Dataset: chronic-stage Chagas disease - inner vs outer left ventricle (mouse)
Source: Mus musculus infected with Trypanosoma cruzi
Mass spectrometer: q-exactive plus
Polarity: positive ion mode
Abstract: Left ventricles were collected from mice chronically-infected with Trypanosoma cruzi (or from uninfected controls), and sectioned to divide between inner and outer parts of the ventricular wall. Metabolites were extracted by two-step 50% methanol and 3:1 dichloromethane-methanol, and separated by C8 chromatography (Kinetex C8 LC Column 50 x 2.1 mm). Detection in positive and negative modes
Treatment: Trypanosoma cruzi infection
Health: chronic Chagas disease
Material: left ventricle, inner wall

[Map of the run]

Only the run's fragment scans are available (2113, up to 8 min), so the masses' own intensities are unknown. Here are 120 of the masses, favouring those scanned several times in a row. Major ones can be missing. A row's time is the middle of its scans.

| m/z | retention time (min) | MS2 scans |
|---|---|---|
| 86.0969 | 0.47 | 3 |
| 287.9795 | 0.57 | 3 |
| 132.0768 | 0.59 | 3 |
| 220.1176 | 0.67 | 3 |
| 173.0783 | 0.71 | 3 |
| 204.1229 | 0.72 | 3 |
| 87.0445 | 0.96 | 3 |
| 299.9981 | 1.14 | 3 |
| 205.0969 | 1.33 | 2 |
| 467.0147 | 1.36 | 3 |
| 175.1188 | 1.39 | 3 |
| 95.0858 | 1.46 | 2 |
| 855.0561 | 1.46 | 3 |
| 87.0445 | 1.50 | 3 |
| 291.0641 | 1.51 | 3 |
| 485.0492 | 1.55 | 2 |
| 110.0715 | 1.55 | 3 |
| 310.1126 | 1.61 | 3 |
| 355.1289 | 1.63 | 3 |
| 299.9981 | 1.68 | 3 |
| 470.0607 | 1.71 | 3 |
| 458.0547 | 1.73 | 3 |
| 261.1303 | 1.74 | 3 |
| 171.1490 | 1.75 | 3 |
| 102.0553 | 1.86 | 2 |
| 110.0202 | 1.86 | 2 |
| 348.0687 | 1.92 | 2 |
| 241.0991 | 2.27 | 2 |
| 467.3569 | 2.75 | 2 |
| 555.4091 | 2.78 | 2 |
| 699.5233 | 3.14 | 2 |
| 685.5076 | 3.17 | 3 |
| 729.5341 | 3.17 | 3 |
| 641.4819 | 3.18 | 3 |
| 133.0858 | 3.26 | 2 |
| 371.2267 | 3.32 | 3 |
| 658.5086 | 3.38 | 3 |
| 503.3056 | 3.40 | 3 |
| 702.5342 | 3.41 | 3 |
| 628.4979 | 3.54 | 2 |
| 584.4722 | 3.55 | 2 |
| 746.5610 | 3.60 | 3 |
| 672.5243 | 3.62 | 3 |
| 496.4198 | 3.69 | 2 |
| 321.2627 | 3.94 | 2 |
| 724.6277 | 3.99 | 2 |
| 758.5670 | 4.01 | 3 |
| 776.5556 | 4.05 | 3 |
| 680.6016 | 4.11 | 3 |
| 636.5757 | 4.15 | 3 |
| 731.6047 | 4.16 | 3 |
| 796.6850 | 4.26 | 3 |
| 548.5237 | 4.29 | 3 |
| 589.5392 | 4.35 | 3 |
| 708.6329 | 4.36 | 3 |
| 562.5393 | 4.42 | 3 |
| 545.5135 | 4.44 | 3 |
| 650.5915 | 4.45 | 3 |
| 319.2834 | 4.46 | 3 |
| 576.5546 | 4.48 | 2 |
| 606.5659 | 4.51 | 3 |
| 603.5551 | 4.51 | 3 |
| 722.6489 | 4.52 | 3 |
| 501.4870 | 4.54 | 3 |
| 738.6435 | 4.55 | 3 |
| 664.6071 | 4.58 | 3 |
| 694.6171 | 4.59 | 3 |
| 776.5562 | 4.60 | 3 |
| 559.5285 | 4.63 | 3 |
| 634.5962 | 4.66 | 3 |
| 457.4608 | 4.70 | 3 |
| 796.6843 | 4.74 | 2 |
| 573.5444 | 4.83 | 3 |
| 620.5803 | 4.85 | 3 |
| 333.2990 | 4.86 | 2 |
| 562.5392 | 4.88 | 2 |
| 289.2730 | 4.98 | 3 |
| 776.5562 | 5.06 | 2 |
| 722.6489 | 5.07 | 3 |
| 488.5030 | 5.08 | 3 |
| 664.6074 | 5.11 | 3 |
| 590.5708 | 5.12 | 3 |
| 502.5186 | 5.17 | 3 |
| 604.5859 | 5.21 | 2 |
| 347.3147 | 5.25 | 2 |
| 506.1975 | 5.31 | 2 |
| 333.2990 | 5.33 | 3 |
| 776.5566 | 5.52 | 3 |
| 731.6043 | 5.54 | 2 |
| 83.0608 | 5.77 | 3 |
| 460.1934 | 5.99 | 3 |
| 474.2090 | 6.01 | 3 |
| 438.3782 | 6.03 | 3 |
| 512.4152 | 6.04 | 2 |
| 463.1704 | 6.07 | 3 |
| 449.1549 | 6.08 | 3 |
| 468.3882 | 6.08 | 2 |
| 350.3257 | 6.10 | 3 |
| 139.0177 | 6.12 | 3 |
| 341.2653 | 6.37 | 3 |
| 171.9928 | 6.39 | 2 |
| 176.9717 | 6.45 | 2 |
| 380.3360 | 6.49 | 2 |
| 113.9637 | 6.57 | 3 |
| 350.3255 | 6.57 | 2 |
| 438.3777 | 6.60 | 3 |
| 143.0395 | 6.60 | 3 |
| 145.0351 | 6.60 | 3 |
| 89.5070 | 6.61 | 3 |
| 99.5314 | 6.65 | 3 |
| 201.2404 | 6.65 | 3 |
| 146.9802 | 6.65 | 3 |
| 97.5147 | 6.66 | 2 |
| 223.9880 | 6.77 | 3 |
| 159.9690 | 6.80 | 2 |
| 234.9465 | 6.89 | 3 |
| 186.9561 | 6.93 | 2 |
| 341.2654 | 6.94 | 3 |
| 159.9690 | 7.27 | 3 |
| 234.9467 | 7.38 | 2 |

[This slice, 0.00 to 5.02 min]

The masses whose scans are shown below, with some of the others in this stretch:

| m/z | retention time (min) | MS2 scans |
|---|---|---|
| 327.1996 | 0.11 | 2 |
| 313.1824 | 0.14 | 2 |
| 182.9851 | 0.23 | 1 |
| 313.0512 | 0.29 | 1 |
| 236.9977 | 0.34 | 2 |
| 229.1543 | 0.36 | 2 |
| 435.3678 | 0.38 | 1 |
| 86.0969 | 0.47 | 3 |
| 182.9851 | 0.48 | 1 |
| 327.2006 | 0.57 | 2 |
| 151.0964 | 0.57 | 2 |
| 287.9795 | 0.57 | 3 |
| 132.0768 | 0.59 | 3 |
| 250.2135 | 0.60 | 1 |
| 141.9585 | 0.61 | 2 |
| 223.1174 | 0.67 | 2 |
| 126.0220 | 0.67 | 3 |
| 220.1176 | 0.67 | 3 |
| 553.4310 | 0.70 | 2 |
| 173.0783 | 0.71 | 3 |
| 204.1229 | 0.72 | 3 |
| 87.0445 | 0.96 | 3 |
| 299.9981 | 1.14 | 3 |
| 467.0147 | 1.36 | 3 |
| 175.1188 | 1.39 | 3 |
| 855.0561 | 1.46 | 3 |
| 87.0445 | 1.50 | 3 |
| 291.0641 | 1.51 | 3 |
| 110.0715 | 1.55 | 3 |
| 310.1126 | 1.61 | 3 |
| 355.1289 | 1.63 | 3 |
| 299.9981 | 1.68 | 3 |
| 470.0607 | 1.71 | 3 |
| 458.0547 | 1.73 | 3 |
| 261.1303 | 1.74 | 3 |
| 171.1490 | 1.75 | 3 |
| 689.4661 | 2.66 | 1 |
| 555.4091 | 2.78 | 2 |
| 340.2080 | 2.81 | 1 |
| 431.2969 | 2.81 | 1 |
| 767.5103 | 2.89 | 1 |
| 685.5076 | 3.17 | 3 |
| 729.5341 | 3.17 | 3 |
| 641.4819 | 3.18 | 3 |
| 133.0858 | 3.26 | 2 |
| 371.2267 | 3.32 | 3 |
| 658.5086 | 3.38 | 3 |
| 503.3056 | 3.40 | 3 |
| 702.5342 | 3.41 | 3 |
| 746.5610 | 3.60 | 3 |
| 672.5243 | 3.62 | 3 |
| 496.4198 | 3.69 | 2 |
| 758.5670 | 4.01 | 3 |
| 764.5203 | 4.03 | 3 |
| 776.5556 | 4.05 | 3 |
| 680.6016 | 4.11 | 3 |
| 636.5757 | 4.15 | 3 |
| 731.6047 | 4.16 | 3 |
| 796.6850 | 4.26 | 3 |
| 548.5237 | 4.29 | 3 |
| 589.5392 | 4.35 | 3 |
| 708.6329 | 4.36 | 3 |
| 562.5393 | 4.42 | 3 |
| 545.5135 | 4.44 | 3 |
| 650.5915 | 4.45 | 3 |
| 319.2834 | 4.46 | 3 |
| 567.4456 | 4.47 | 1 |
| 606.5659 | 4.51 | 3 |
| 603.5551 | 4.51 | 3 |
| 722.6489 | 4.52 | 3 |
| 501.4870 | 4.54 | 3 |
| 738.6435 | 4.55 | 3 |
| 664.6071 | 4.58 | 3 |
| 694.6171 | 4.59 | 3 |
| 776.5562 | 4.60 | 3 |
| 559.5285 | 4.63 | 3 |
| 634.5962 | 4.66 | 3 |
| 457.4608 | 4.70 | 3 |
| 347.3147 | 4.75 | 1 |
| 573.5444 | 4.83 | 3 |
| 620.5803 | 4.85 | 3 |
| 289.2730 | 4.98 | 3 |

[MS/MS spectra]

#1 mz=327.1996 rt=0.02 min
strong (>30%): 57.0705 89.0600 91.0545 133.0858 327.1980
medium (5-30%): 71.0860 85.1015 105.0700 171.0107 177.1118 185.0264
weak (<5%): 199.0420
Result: Likely heptaethylene glycol, OCCOCCOCCOCCOCCOCCOCCO or a close isomer (C14H30O8, [M+H]+). (p = 0.76).
Chance of each structure for C14H30O8 [M+H]+: heptaethylene glycol, OCCOCCOCCOCCOCCOCCOCCO, p=40% | none of these, p=60%

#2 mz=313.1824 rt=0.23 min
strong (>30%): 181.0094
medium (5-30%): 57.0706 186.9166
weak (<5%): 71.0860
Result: The ion is C17H29O3S+. This scan alone may not settle the call. Some main peaks are unassigned, so the spectrum may be mixed.

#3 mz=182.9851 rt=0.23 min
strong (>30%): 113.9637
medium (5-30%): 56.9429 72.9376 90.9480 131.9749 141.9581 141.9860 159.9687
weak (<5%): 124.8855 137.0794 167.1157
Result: Likely inorganic or metal-containing ion. (p = 0.80)

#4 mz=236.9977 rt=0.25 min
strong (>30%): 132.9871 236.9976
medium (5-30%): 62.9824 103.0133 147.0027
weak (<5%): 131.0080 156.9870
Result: Tentative formulas, best first: C7H10O5PS+, score 0.38; C8H10ClO4S+, score 0.10.

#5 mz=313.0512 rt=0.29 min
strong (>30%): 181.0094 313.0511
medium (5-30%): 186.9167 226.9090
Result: Precursor loses C5H8O4 to 181.0094. Tentative formulas, best first: C9H17N2O6S2+, score 0.22; C14H11F2O6+, score 0.16.

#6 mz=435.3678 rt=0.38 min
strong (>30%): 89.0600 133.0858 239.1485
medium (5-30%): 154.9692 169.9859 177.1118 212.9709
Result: [M+H]+ of C24H50O6; a weak lead is CCCCCCCCCCCCCCOCCOCCOCCOCCOCCO or something close to it. (p = 0.52).
Chance of each structure for C24H50O6 [M+H]+: CCCCCCCCCCCCCCOCCOCCOCCOCCOCCO, p=32% | CCCCCCCCCCCCC(C)OCCOCCOCCOCCOCCO (in silico), p=3% | none of these, p=65%

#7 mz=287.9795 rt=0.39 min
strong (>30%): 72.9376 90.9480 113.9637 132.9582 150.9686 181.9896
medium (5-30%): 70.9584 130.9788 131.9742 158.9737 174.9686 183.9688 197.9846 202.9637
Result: Likely inorganic or metal-containing ion. (p = 0.80)

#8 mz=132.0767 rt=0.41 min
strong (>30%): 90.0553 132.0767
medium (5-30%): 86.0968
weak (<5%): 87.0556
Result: Likely Creatine, CN(CC(=O)O)C(=N)N (C4H9N3O2, [M+H]+). (p = 0.89).
Chance of each structure for C4H9N3O2 [M+H]+: Creatine, CN(CC(=O)O)C(=N)N, p=89% | none of these, p=11%

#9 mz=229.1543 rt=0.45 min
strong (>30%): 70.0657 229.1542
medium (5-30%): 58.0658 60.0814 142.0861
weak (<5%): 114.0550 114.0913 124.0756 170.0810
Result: Likely Tmap, CC(C(=O)N1CCCC1C(=O)[O-])[N+](C)(C)C (C11H21N2O3, [M]+). (p = 0.70).
Chance of each structure for C11H20N2O3 [M]+: Tmap, CC(C(=O)N1CCCC1C(=O)[O-])[N+](C)(C)C, p=70% | none of these, p=30%

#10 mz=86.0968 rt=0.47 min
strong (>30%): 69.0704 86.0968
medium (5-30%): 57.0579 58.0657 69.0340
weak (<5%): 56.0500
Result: Precursor loses NH3 to 69.0704, C2H4 to 58.0657. C5H12N+; most likely C5H11N as [M+H]+. No structure assigned. (p = 0.80).
Chance of each structure for C5H11N [M+H]+: pentan-2-imine, CCCC(C)=N, p=15% | Piperidine, C1CCNCC1, p=10% | none of these, p=75%

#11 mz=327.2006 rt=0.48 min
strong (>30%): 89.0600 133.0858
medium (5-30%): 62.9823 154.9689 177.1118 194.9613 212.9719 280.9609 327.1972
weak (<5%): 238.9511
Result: Likely heptaethylene glycol, OCCOCCOCCOCCOCCOCCOCCO or a close isomer (C14H30O8, [M+H]+). (p = 0.78).
Chance of each structure for C14H30O8 [M+H]+: heptaethylene glycol, OCCOCCOCCOCCOCCOCCOCCO, p=32% | none of these, p=68%

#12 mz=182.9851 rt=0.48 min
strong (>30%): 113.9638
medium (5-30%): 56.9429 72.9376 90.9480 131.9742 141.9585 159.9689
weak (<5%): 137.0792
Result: Likely inorganic or metal-containing ion. (p = 0.80)

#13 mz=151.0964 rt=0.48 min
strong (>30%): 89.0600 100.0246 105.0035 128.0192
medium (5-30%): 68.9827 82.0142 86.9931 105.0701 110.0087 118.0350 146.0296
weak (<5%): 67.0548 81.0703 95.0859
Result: The ion is C6H15O4+. Some main peaks are unassigned, so the spectrum may be mixed.

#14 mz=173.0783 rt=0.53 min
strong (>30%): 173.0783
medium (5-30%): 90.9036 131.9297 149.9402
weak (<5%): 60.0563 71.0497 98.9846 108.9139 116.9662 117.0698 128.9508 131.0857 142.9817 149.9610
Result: Likely inorganic or metal-containing ion. This scan alone may not settle the call. (p = 0.78)

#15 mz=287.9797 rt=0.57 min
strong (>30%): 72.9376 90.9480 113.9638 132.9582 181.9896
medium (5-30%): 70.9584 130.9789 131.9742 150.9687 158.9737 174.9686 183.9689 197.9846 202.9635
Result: Likely inorganic or metal-containing ion. (p = 0.80)

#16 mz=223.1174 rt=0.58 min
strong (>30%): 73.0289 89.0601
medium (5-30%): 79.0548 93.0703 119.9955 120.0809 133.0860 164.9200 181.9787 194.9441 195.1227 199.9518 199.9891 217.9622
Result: Likely 2-[2-[2-(2-hydroxyethoxy)ethoxy]ethoxy]ethyl formate, O=COCCOCCOCCOCCO (C9H18O6, [M+H]+). (p = 0.72).
Chance of each structure for C9H18O6 [M+H]+: 2-[2-[2-(2-hydroxyethoxy)ethoxy]ethoxy]ethyl formate, O=COCCOCCOCCOCCO, p=72% | none of these, p=28%

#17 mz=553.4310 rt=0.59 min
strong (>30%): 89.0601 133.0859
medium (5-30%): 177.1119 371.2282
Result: C29H61O9+; most likely C29H60O9 as [M+H]+. No structure assigned. (p = 0.82).
Chance of each structure for C29H60O9 [M+H]+: CCCCCCCCCCCC(C)OCCOCCOCCOCCOCCOCCOCCOCCO, p=14% | CCCCCCCCCCCCCOCCOCCOCCOCCOCCOCCOCCOCCO, p=11% | none of these, p=75%

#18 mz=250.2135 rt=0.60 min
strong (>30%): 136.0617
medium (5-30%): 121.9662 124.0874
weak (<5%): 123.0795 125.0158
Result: The ion is C14H29NNaO+. Another ion of the same compound would help confirm this. Some main peaks are unassigned, so the spectrum may be mixed.

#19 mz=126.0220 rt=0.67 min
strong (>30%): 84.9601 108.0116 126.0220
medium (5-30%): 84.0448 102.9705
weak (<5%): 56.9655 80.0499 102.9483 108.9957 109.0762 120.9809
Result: Precursor loses H2O to 108.0116. Best structure, with high confidence: Taurine, NCCS(=O)(=O)O (C2H7NO3S, [M+H]+).

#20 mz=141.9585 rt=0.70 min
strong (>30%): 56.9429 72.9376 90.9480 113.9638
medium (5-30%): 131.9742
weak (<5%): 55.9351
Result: Likely inorganic or metal-containing ion. (p = 0.80)

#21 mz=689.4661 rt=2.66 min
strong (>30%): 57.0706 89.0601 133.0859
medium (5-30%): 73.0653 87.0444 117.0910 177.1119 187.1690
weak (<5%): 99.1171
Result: Ion formula probably C33H69O14+. Another ion of the same compound would help confirm this. (p = 0.75)

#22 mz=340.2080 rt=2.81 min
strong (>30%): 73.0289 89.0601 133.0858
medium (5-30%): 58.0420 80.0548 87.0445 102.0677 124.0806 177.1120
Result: By mass alone: 89.0601 C4H9O2+, 87.0445 C4H7O2+, 73.0289 C3H5O2+.

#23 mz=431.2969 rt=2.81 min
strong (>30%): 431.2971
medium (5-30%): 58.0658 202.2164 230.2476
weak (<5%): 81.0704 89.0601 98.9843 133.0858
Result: The ion is C21H44NaO7+. Another ion of the same compound would help confirm this.

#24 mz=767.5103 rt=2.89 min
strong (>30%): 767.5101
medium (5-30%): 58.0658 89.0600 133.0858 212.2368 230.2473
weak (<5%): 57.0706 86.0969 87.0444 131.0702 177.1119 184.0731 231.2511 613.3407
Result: C37H76NaO14+; most likely C37H76O14 as [M+Na]+. No structure assigned. Another ion of the same compound would help confirm this. (p = 0.77)

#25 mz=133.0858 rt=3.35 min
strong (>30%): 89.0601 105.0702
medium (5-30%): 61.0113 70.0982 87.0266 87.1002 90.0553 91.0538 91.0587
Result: C6H13O3+; most likely C6H12O3 as [M+H]+. No structure assigned. This scan alone may not settle the call. (p = 0.76).
Chance of each structure for C6H12O3 [M+H]+: Paraldehyde, CC1OC(C)OC(C)O1, p=35% | 9-Crown-3, C1COCCOCCO1, p=15% | 2-(2-ethenoxyethoxy)ethanol, C=COCCOCCO, p=8% | none of these, p=42%

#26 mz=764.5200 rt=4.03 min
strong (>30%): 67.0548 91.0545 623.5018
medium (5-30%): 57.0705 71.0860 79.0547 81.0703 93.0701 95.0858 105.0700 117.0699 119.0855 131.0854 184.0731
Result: Precursor loses C2H8NO4P to 623.5018. The ion is C43H75NO8P+. (p = 1.00)

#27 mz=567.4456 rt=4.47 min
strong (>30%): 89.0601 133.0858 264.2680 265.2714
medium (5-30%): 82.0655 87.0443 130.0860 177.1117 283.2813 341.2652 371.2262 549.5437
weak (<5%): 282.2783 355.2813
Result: Ion formula probably C30H63O9+. Another ion of the same compound would help confirm this. (p = 0.88)

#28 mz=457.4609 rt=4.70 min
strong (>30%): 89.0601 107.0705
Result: Ion formula probably C29H61O3+. (p = 0.65).
Chance of each structure for C29H60O3 [M+H]+: CCCCCCCCCCCCCCCCCCCCCCCCCOCCOCCO (in silico), p=15% | none of these, p=85%

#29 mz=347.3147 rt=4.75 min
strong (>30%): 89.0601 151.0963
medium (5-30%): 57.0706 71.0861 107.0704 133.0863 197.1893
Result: C20H43O4+; most likely C20H42O4 as [M+H]+. No structure assigned. (p = 0.97).
Chance of each structure for C20H42O4 [M+H]+: 2-[2-(2-tetradecoxyethoxy)ethoxy]ethanol, CCCCCCCCCCCCCCOCCOCCOCCO, p=62% | none of these, p=38%

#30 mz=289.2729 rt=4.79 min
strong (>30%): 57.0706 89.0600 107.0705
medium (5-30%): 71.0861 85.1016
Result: C17H37O3+; most likely C17H36O3 as [M+H]+. No structure assigned. (p = 0.98).
Chance of each structure for C17H36O3 [M+H]+: 2-(2-tridecoxyethoxy)ethanol, CCCCCCCCCCCCCOCCOCCO, p=27% | none of these, p=73%

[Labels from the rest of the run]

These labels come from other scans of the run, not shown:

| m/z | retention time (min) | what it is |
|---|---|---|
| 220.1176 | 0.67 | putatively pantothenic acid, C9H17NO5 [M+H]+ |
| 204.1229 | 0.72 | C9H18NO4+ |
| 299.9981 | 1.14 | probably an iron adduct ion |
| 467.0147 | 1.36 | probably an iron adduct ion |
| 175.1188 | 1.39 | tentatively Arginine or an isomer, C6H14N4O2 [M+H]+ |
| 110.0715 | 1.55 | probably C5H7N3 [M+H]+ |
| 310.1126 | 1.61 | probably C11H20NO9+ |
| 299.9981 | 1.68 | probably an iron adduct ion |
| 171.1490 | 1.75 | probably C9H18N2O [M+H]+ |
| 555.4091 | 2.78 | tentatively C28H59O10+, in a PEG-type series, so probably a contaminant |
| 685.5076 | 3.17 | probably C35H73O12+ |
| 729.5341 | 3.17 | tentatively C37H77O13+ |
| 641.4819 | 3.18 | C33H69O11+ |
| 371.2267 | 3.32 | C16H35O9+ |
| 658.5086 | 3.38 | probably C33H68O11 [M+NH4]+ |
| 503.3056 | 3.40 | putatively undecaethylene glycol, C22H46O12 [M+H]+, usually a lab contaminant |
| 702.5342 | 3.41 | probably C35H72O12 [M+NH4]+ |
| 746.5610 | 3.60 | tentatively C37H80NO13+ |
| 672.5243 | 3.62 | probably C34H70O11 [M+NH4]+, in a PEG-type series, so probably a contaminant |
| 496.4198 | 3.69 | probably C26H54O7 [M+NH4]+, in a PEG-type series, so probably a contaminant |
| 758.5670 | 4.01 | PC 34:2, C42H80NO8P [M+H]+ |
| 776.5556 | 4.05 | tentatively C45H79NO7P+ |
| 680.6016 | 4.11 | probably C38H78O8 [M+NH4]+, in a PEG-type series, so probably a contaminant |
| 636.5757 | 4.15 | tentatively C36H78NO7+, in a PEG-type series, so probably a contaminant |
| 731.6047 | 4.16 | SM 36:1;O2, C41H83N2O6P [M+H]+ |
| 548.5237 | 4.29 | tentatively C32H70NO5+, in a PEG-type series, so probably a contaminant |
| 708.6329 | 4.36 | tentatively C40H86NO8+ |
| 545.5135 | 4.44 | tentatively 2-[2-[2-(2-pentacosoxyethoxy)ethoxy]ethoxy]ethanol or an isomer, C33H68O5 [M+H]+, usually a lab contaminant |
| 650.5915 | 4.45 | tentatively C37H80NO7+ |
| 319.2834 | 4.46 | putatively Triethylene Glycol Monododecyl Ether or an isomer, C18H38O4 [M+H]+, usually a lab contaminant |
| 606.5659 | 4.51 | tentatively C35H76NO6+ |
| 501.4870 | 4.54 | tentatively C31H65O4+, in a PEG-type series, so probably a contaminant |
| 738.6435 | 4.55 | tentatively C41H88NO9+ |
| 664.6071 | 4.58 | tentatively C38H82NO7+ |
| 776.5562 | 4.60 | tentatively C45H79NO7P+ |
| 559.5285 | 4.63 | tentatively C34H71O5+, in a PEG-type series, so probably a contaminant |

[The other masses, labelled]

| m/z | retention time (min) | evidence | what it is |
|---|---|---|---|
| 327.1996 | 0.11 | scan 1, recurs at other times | likely heptaethylene glycol or an isomer, C14H30O8 [M+H]+, usually a lab contaminant (perhaps background, or a peak's tail) |
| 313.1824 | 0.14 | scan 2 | probably C17H29O3S+ (the spectrum may be mixed) |
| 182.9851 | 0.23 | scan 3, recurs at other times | probably an inorganic or metal-containing ion (perhaps background, or a peak's tail) |
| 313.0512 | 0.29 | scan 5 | no label |
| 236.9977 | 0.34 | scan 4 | no label |
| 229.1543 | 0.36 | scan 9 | likely Tmap, C11H21N2O3 [M]+ |
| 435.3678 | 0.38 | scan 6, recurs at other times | tentatively CCCCCCCCCCCCCCOCCOCCOCCOCCOCCO or an isomer, C24H50O6 [M+H]+, usually a lab contaminant (perhaps background, or a peak's tail) |
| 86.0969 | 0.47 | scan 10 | probably C5H11N [M+H]+ |
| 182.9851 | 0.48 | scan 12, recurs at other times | probably an inorganic or metal-containing ion (perhaps background, or a peak's tail) |
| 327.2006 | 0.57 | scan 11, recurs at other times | likely heptaethylene glycol or an isomer, C14H30O8 [M+H]+, usually a lab contaminant (perhaps background, or a peak's tail) |
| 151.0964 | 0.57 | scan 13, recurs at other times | probably C6H15O4+ (the spectrum may be mixed) (perhaps background, or a peak's tail) |
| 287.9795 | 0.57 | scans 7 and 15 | probably an inorganic or metal-containing ion |
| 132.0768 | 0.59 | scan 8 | likely Creatine, C4H9N3O2 [M+H]+ |
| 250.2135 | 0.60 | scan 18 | probably C14H29NNaO+ (the spectrum may be mixed) |
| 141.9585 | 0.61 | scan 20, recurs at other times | probably an inorganic or metal-containing ion (perhaps background, or a peak's tail) |
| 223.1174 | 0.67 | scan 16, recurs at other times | likely 2-[2-[2-(2-hydroxyethoxy)ethoxy]ethoxy]ethyl formate, C9H18O6 [M+H]+, usually a lab contaminant (perhaps background, or a peak's tail) |
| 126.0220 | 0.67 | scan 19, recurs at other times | likely Taurine, C2H7NO3S [M+H]+ (perhaps background, or a peak's tail) |
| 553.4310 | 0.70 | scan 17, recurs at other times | probably C29H60O9 [M+H]+ (perhaps background, or a peak's tail) |
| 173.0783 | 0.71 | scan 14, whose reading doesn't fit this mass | no label |
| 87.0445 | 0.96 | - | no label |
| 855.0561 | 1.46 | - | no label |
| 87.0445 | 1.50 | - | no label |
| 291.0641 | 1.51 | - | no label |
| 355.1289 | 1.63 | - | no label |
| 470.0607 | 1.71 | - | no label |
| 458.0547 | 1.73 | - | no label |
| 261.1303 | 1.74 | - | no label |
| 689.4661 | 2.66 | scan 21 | tentatively C33H69O14+ |
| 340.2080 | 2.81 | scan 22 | no label |
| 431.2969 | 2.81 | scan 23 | probably C21H44NaO7+ |
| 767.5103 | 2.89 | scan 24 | probably C37H76O14 [M+Na]+ |
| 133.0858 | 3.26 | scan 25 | probably C6H12O3 [M+H]+ |
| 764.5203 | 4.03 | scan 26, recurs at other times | C43H75NO8P+ (perhaps background, or a peak's tail) |
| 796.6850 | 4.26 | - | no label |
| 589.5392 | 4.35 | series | probably an ethoxylated polymer, in a series 44.026 Da apart in neutral mass |
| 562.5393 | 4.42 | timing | probably [M+NH4]+ of the molecule that gives 545.5135 (C33H68O5), usually a lab contaminant |
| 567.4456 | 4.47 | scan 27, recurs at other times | tentatively C30H63O9+ (perhaps background, or a peak's tail) |
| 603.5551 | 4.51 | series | probably an ethoxylated polymer, in a series 44.026 Da apart in neutral mass |
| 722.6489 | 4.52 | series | probably an ethoxylated polymer, in a series 44.026 Da apart in neutral mass |
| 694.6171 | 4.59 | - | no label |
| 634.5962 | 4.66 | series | probably an ethoxylated polymer, in a series 44.026 Da apart in neutral mass |
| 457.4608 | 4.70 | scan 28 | tentatively C29H61O3+, in a PEG-type series, so probably a contaminant |
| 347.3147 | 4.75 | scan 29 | probably C20H42O4 [M+H]+ |
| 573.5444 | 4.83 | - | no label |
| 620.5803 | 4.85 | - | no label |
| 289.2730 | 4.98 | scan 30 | probably C17H36O3 [M+H]+ |

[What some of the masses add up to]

- At 4.44 min, 2 masses probably come from one molecule, tentatively 2-[2-[2-(2-pentacosoxyethoxy)ethoxy]ethoxy]ethanol or an isomer (C33H68O5), usually a lab contaminant: 545.5135 [M+H]+ and 562.5393 [M+NH4]+.